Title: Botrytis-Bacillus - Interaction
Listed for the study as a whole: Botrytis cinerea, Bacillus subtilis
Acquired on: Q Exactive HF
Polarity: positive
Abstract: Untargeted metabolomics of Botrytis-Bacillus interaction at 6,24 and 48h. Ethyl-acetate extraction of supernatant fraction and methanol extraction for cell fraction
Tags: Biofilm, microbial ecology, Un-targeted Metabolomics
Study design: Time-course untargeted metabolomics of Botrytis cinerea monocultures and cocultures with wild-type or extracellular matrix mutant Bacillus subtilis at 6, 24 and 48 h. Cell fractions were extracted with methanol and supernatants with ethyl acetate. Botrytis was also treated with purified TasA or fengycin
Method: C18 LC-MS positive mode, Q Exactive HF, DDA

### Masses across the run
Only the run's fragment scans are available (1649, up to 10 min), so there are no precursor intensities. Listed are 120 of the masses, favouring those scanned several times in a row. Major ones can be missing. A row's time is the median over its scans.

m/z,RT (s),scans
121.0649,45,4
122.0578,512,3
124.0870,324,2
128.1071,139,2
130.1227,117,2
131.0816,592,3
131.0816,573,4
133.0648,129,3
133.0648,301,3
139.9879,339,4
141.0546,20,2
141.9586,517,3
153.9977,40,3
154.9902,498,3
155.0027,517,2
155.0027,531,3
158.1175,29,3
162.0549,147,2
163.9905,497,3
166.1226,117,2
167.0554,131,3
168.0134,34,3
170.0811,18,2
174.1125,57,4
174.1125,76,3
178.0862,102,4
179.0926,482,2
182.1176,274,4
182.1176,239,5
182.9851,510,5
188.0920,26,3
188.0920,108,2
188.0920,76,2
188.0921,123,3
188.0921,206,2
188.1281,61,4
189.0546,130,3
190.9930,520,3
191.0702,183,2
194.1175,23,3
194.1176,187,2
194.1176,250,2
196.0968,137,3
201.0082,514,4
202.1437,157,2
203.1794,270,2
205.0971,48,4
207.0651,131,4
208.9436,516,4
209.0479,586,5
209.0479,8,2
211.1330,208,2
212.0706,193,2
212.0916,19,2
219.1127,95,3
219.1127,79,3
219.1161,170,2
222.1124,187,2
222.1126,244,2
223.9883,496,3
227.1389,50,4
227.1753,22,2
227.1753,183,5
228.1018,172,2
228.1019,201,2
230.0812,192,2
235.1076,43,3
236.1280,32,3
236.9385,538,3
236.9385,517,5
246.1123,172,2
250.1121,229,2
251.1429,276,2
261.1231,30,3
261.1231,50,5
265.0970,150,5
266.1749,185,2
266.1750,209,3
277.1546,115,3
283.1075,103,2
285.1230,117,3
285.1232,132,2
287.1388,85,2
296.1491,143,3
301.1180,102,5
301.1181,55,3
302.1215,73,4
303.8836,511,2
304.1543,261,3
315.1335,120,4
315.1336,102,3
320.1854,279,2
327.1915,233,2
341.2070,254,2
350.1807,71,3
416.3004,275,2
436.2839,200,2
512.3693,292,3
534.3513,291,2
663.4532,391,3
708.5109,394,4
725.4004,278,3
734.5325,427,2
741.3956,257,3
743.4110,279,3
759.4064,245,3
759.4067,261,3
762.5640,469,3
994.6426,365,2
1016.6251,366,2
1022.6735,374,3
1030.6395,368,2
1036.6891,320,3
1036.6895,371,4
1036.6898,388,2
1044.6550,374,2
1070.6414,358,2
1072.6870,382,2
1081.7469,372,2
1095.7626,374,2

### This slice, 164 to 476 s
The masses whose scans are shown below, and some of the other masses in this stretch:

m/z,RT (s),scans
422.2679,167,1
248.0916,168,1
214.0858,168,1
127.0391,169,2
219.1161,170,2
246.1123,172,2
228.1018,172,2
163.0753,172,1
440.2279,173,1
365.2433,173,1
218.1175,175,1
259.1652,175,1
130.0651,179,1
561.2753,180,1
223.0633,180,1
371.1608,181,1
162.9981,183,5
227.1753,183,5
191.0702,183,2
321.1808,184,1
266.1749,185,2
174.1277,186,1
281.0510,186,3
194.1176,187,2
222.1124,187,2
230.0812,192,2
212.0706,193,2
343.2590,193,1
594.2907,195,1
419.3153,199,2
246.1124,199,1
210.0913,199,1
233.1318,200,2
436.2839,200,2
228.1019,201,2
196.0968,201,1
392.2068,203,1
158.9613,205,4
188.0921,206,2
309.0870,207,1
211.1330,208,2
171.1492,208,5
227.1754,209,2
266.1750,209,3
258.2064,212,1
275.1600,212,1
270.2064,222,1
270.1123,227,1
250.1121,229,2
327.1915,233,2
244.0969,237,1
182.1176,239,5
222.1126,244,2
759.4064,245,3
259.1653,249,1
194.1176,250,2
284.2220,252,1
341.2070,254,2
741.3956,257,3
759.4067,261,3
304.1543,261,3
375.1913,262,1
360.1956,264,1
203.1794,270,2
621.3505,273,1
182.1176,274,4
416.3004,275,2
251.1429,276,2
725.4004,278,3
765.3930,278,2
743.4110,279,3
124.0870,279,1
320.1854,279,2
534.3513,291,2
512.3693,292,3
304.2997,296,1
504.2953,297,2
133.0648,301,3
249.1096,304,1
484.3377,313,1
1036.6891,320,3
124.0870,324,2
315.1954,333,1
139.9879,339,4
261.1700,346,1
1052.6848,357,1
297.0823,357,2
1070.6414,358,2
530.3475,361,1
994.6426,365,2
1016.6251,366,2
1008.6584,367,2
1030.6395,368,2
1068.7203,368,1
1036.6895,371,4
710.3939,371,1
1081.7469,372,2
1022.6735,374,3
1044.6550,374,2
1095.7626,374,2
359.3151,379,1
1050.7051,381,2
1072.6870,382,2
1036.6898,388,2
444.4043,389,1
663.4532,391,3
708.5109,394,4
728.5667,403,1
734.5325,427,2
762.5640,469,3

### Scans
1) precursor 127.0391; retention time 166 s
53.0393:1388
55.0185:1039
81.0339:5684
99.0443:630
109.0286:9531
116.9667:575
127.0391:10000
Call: Assigned ions: 109.0286 C6H5O2+, 99.0443 C5H7O2+, 81.0339 C5H5O+, 55.0185 C3H3O+, 53.0393 C4H5+. The ion is C6H7O3+.

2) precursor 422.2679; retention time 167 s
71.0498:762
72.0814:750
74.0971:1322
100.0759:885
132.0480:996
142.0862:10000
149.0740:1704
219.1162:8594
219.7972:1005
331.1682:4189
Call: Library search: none. Ranked ion formulas (unconfirmed): C19H40N3O5S+, score 0.47. By mass alone: 142.0862 C7H12NO2+, 100.0759 C5H10NO+, 74.0971 C4H12N+, 72.0814 C4H10N+, 71.0498 C4H7O+.

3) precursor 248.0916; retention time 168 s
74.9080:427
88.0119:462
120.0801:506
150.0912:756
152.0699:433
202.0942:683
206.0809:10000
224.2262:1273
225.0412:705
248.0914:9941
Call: The ion is C13H14NO4+. This scan alone may not settle the call.

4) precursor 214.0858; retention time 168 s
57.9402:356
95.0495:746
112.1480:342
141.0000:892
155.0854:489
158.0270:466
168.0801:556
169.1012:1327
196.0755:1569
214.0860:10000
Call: Assigned product ions: 196.0755 C13H10NO+, 168.0801 C12H10N+, 155.0854 C12H11+, 95.0495 C6H7O+. Ion formula probably C13H12NO2+.

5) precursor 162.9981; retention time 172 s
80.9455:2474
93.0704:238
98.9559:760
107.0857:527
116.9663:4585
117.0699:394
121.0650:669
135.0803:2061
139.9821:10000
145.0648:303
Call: Reads as inorganic or metal-containing ion.

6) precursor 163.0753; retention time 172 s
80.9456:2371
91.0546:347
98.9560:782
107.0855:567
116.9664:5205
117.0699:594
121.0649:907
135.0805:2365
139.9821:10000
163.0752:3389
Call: The ion is C10H11O2+. This scan alone may not settle the call. Some main peaks are unassigned, so the spectrum may be mixed.

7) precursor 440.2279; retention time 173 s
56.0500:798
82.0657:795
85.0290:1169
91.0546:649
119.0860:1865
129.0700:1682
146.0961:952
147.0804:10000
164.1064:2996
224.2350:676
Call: Peaks explained: 164.1064 C10H14NO+, 147.0804 C10H11O+. Ion formula probably C22H34NO8+.

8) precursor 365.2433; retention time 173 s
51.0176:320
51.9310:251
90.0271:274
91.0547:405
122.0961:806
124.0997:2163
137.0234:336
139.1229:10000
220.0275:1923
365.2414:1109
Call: Fragment formulas: 139.1229 C8H15N2+, 122.0961 C8H12N+, 91.0547 C7H7+. The ion is C20H33N2O4+.

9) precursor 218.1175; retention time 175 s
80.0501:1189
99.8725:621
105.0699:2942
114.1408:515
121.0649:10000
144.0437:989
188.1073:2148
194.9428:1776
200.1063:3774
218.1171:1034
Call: Assigned product ions: 200.1063 C13H14NO+, 121.0649 C8H9O+. C13H16NO2+; most likely C13H15NO2 as [M+H]+. No structure assigned.
Structure candidates for C13H15NO2 [M+H]+, most likely first: OCc1cccn1CCc1ccc(O)cc1 (in silico) (0.14) | [4-[[3-(hydroxymethyl)pyrrol-1-yl]methyl]phenyl]methanol, OCc1ccc(Cn2ccc(CO)c2)cc1 (0.05) | not listed (0.81)

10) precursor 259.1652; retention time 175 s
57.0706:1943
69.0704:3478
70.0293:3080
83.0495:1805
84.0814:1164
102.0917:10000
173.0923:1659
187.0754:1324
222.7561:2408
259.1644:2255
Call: Fragment formulas: 173.0923 C7H13N2O3+, 102.0917 C5H12NO+, 83.0495 C5H7O+, 70.0293 C3H4NO+, 69.0704 C5H9+, 57.0706 C4H9+. The ion is C12H23N2O4+.
Structure candidates for C12H22N2O4 [M+H]+, most likely first: 1,4-dihydroxy-3,6-bis(2-methylpropyl)piperazine-2,5-dione, CC(C)CC1C(=O)N(O)C(CC(C)C)C(=O)N1O (0.14) | 3,6-bis[(2R)-butan-2-yl]-1,4-dihydroxypiperazine-2,5-dione, CCC(C)C1C(=O)N(O)C(C(C)CC)C(=O)N1O (0.07) | not listed (0.79)

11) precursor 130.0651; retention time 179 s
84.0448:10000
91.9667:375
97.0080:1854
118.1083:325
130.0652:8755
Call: Ion formula probably C9H8N+. This scan alone may not settle the call. Some main peaks are unassigned, so the spectrum may be mixed.

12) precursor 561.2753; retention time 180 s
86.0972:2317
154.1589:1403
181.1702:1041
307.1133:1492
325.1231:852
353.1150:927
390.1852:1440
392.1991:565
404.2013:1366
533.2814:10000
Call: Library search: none. No confident formula. Neutral losses: CO to 533.2814. By mass alone: 154.1589 C10H20N+.

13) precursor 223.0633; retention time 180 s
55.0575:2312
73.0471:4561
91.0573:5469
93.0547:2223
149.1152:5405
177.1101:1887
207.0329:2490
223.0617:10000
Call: Reads as siloxane background ion. This scan alone may not settle the call.

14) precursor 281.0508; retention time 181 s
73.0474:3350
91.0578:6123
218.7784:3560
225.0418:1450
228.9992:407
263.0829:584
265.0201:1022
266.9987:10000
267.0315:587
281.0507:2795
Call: Reads as siloxane background ion.

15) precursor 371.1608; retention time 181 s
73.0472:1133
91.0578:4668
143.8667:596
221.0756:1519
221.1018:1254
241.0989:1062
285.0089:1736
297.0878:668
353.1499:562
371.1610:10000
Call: Reads as metal adduct ion. This scan alone may not settle the call.

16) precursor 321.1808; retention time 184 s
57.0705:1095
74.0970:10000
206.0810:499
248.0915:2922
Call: Fragment formulas: 248.0915 C13H14NO4+, 74.0970 C4H12N+. C17H25N2O4+; most likely C17H24N2O4 as [M+H]+. No structure assigned.

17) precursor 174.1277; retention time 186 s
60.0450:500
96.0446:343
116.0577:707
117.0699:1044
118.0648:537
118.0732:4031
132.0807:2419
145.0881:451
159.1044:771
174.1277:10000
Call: Assigned ions: 132.0807 C9H10N+, 118.0648 C8H8N+, 117.0699 C9H9+. C12H16N+; most likely C12H15N as [M+H]+. No structure assigned.

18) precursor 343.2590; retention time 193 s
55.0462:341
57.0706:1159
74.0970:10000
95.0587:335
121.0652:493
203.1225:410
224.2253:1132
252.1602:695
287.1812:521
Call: Peaks explained: 121.0652 C8H9O+, 74.0970 C4H12N+, 57.0706 C4H9+. The ion is C18H35N2O4+.

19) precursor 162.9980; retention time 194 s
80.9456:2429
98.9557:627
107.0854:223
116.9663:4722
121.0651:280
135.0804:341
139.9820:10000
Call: Reads as inorganic or metal-containing ion.

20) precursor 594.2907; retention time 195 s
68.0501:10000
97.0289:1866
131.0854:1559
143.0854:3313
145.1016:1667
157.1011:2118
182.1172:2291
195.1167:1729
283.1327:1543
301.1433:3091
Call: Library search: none. Ranked ion formulas (unconfirmed): C30H44NO11+, score 0.80. By mass alone: 157.1011 C12H13+, 145.1016 C11H13+, 143.0854 C11H11+, 97.0289 C5H5O2+, 68.0501 C4H6N+.

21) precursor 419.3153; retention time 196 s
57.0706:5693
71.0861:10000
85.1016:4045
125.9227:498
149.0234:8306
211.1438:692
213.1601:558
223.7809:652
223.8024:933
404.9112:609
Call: Assigned ions: 149.0234 C8H5O3+, 71.0861 C5H11+. C26H43O4+; most likely C26H42O4 as [M+H]+. No structure assigned.

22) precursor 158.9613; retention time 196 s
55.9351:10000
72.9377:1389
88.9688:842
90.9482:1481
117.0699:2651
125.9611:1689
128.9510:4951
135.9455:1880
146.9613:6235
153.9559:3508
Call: Reads as salt cluster ion.

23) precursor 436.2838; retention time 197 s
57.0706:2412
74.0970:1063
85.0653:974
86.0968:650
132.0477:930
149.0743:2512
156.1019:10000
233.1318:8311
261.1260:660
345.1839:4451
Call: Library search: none. No confident formula. By mass alone: 156.1019 C8H14NO2+, 86.0968 C5H12N+, 85.0653 C5H9O+, 74.0970 C4H12N+.

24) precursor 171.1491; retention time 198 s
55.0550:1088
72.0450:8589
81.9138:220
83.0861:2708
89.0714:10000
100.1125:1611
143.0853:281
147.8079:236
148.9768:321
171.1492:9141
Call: C9H19N2O+; most likely C9H18N2O as [M+H]+. No structure assigned.
Structure candidates for C9H18N2O [M+H]+, most likely first: 3-Cyclohexyl-1,1-dimethylurea, CN(C)C(=O)NC1CCCCC1 (0.28) | not listed (0.72)

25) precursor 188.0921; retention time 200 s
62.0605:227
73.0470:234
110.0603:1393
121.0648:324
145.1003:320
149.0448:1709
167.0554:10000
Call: Reads as siloxane background ion.

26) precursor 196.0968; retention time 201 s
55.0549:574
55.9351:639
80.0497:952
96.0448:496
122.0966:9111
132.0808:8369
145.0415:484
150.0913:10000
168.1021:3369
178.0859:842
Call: Assigned ions: 178.0859 C10H12NO2+, 168.1021 C9H14NO2+, 150.0913 C9H12NO+, 132.0808 C9H10N+, 122.0966 C8H12N+, 80.0497 C5H6N+. [M+H]+ of C10H13NO3; best candidate, uncertain: 2-(2-formylpyrrol-1-yl)-3-methylbutanoic acid, CC(C)C(C(=O)O)n1cccc1C=O.
Structure candidates for C10H13NO3 [M+H]+, most likely first: 2-(2-formylpyrrol-1-yl)-3-methylbutanoic acid, CC(C)C(C(=O)O)n1cccc1C=O (0.56) | 5-formyl-4-(2-methylpropyl)-1H-pyrrole-3-carboxylic acid, CC(C)Cc1c(C(=O)O)c[nH]c1C=O (0.04) | 3-tert-butyl-4-formyl-1H-pyrrole-2-carboxylic acid, CC(C)(C)c1c(C=O)c[nH]c1C(=O)O (0.03) | not listed (0.37)

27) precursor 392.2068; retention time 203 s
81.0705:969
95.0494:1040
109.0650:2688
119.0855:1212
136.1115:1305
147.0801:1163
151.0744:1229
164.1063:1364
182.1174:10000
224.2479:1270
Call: Fragment formulas: 182.1174 C10H16NO2+, 164.1063 C10H14NO+, 147.0801 C10H11O+, 136.1115 C9H14N+, 119.0855 C9H11+, 109.0650 C7H9O+. Ion formula probably C21H30NO6+.

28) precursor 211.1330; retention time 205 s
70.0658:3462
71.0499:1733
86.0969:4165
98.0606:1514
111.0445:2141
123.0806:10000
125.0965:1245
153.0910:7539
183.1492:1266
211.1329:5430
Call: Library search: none. No confident formula. By mass alone: 125.0965 C8H13O+, 123.0806 C8H11O+, 111.0445 C6H7O2+, 86.0969 C5H12N+. Possible markers: 86.0969 (leucine or isoleucine immonium).

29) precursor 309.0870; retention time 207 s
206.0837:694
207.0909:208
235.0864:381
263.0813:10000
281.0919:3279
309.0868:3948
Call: Fragment formulas: 281.0919 C16H13N2O3+, 263.0813 C16H11N2O2+. Likely Flazin, O=C(O)c1cc2c([nH]c3ccccc32)c(-c2ccc(CO)o2)n1 (C17H12N2O4, [M+H]+).
Structure candidates for C17H12N2O4 [M+H]+, most likely first: Flazin, O=C(O)c1cc2c([nH]c3ccccc32)c(-c2ccc(CO)o2)n1 (0.76) | not listed (0.24)

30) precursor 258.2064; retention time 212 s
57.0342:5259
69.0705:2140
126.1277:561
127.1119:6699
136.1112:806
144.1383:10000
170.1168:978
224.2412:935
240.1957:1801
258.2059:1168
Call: C14H28NO3+; most likely C14H27NO3 as [M+H]+. No structure assigned.

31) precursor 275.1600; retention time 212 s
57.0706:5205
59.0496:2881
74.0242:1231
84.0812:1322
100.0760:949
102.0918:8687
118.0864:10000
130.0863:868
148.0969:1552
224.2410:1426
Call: The ion is C12H23N2O5+.

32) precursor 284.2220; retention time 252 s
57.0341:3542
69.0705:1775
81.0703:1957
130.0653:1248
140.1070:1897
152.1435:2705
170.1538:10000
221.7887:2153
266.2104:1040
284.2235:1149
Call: Assigned product ions: 170.1538 C10H20NO+, 152.1435 C10H18N+, 140.1070 C8H14NO+, 81.0703 C6H9+, 69.0705 C5H9+, 57.0341 C3H5O+. C16H30NO3+; most likely C16H29NO3 as [M+H]+. No structure assigned.

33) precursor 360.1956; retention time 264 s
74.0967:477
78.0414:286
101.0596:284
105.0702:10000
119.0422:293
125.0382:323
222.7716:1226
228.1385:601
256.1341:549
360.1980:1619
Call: Assigned product ions: 256.1341 C16H18NO2+, 228.1385 C15H18NO+, 105.0702 C8H9+, 74.0967 C4H12N+. Ion formula probably C24H26NO2+.

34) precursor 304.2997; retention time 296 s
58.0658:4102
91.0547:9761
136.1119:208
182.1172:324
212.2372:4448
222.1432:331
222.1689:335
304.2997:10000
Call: Fragments: 212.2372 C14H30N+, 91.0547 C7H7+, 58.0658 C3H8N+. The ion is C21H38N+.

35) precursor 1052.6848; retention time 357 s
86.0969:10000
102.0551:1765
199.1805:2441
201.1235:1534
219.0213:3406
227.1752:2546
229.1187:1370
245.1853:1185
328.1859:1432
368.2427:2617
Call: Fragment formulas: 368.2427 C20H34NO5+, 227.1752 C12H23N2O2+, 201.1235 C9H17N2O3+, 199.1805 C11H23N2O+, 102.0551 C4H8NO2+, 86.0969 C5H12N+. C53H94N7O14+; most likely C53H90N6O14 as [M+NH4]+. No structure assigned. Class: Peptidomimetics.

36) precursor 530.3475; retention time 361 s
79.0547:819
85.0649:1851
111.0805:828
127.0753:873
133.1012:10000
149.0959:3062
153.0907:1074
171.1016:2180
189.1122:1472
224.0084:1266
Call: Assigned product ions: 149.0959 C10H13O+, 133.1012 C10H13+. The ion is C31H48NO6+. Class: Benzene and substituted derivatives.

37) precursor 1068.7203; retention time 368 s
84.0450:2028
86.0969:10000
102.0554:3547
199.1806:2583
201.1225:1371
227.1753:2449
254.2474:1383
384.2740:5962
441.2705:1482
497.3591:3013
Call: Fragments: 227.1753 C12H23N2O2+, 199.1806 C11H23N2O+, 102.0554 C4H8NO2+, 86.0969 C5H12N+. Level 4: C54H98N7O14+.

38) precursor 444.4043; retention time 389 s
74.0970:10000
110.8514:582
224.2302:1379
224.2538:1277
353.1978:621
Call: The ion is C26H54NO4+.

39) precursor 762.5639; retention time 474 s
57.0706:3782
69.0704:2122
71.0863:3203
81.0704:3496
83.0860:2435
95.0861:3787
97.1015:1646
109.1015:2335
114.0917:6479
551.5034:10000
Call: Fragment formulas: 551.5034 C35H67O4+, 114.0917 C6H12NO+. C41H81NO9P+; most likely C41H80NO9P as [M+H]+. No structure assigned.
Structure candidates for C41H80NO9P [M+H]+, most likely first: CCCCCCCCCCCCCCCC(=O)OCC(COP(=O)(O)OCCNC(=O)CCC)OC(=O)CCCCCCCCCCCCCCC (0.44) | CCCCCCCCCCCCCCCCC(=O)OCC(COP(=O)(O)OCCNC(C)=O)OC(=O)CCCCCCCCCCCCCCCC (0.03) | not listed (0.53)

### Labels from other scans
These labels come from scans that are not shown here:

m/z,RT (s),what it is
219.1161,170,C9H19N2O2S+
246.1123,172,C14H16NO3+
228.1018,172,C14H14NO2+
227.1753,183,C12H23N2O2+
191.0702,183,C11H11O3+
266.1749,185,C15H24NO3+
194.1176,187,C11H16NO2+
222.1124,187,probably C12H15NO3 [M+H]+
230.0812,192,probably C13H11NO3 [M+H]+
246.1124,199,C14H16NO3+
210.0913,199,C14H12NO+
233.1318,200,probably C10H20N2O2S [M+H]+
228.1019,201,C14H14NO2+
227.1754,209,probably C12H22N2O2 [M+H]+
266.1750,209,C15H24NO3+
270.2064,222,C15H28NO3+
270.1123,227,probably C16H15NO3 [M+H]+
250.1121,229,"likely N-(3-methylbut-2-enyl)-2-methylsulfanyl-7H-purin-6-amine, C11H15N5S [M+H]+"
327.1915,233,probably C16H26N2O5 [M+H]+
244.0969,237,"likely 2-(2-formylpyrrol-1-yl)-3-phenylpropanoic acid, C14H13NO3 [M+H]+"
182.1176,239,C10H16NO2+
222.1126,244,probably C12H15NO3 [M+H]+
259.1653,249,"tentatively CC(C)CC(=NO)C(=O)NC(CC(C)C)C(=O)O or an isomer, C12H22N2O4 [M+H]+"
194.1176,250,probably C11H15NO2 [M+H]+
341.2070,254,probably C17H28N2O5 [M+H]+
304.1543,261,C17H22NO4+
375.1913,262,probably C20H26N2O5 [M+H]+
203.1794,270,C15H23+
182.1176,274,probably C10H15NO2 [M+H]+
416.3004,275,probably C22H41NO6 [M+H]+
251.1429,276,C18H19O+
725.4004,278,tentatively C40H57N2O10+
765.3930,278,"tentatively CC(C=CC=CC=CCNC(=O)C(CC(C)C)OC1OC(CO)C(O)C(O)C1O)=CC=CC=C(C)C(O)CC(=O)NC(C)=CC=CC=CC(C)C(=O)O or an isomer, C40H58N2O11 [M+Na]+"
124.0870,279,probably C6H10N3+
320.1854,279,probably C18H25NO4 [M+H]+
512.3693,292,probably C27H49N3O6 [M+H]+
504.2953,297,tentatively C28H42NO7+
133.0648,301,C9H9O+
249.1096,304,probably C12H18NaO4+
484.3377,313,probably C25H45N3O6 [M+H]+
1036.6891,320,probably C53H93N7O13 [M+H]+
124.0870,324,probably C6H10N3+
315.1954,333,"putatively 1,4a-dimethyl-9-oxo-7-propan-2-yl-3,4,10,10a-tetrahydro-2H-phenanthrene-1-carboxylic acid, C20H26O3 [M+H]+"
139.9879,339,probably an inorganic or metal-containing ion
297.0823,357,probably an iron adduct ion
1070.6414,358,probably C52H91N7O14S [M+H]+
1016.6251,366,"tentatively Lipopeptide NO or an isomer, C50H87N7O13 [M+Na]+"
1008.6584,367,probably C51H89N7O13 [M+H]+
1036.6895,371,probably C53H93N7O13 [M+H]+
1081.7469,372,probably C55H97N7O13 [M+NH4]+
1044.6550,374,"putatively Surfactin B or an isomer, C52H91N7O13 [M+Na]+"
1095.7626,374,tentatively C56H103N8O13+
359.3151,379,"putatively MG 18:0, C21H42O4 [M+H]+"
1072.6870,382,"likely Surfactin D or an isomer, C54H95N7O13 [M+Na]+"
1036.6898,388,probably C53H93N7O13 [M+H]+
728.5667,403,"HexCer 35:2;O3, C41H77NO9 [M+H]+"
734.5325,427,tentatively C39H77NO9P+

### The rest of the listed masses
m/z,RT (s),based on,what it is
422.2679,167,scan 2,not assigned
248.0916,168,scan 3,probably C13H14NO4+
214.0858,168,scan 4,tentatively C13H12NO2+
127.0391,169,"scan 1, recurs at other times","C6H7O3+ (perhaps background, or a peak's tail)"
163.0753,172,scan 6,probably C10H11O2+ (the spectrum may be mixed)
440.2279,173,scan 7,tentatively C22H34NO8+
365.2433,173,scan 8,C20H33N2O4+
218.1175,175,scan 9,probably C13H15NO2 [M+H]+
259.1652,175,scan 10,C12H23N2O4+
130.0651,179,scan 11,tentatively C9H8N+ (the spectrum may be mixed)
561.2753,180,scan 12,not assigned
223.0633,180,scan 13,probably a siloxane background ion
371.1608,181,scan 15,probably a metal adduct ion
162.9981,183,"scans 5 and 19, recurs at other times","probably an inorganic or metal-containing ion (perhaps background, or a peak's tail)"
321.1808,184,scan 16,probably C17H24N2O4 [M+H]+
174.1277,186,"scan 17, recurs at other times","probably C12H15N [M+H]+ (perhaps background, or a peak's tail)"
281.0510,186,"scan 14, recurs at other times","probably a siloxane background ion (perhaps background, or a peak's tail)"
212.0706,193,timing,probably [M+H-H2O]+ of the molecule that gives 230.0812 (C13H11NO3)
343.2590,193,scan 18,C18H35N2O4+
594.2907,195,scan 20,not assigned
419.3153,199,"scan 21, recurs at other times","probably C26H42O4 [M+H]+ (perhaps background, or a peak's tail)"
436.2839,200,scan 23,not assigned
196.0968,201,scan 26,"tentatively 2-(2-formylpyrrol-1-yl)-3-methylbutanoic acid, C10H13NO3 [M+H]+"
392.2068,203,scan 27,tentatively C21H30NO6+
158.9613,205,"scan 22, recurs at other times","probably a salt cluster ion (perhaps background, or a peak's tail)"
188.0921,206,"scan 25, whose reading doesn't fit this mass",not assigned
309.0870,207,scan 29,"likely Flazin, C17H12N2O4 [M+H]+"
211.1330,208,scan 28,not assigned
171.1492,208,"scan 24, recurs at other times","probably C9H18N2O [M+H]+ (perhaps background, or a peak's tail)"
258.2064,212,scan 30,probably C14H27NO3 [M+H]+
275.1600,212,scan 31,C12H23N2O5+
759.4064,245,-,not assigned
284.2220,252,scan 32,probably C16H29NO3 [M+H]+
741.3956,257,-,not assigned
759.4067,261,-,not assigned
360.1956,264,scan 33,tentatively C24H26NO2+
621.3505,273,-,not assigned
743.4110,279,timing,probably [M+H]+ of the molecule that gives 765.3930 (C40H58N2O11)
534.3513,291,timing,probably [M+Na]+ of the molecule that gives 512.3693 (C27H49N3O6)
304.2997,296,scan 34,C21H38N+
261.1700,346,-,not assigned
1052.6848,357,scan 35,probably C53H90N6O14 [M+NH4]+
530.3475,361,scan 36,C31H48NO6+
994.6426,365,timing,probably [M+H]+ of the molecule that gives 1016.6251 (tentatively Lipopeptide NO or an isomer)
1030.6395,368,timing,probably [M+Na]+ of the molecule that gives 1008.6584 (C51H89N7O13)
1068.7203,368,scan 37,C54H98N7O14+
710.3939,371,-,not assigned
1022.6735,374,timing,probably [M+H]+ of the molecule that gives 1044.6550 (putatively Surfactin B or an isomer)
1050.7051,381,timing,probably [M+H]+ of the molecule that gives 1072.6870 (likely Surfactin D or an isomer)
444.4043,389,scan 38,C26H54NO4+
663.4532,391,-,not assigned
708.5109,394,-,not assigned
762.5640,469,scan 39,probably C41H80NO9P [M+H]+

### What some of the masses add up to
- At 192 s, 2 masses probably come from one molecule, C13H11NO3: 230.0812 [M+H]+ and 212.0706 [M+H-H2O]+.
- At 278 s, 2 masses probably come from one molecule, tentatively CC(C=CC=CC=CCNC(=O)C(CC(C)C)OC1OC(CO)C(O)C(O)C1O)=CC=CC=C(C)C(O)CC(=O)NC(C)=CC=CC=CC(C)C(=O)O or an isomer (C40H58N2O11): 765.3930 [M+Na]+ and 743.4110 [M+H]+.
- At 292 s, 2 masses probably come from one molecule, C27H49N3O6: 512.3693 [M+H]+ and 534.3513 [M+Na]+.
- At 366 s, 2 masses probably come from one molecule, tentatively Lipopeptide NO or an isomer (C50H87N7O13): 1016.6251 [M+Na]+ and 994.6426 [M+H]+.
- At 367 s, 2 masses probably come from one molecule, C51H89N7O13: 1008.6584 [M+H]+ and 1030.6395 [M+Na]+.
- At 374 s, 2 masses probably come from one molecule, putatively Surfactin B or an isomer (C52H91N7O13): 1044.6550 [M+Na]+ and 1022.6735 [M+H]+.
- At 382 s, 2 masses probably come from one molecule, likely Surfactin D or an isomer (C54H95N7O13): 1072.6870 [M+Na]+ and 1050.7051 [M+H]+.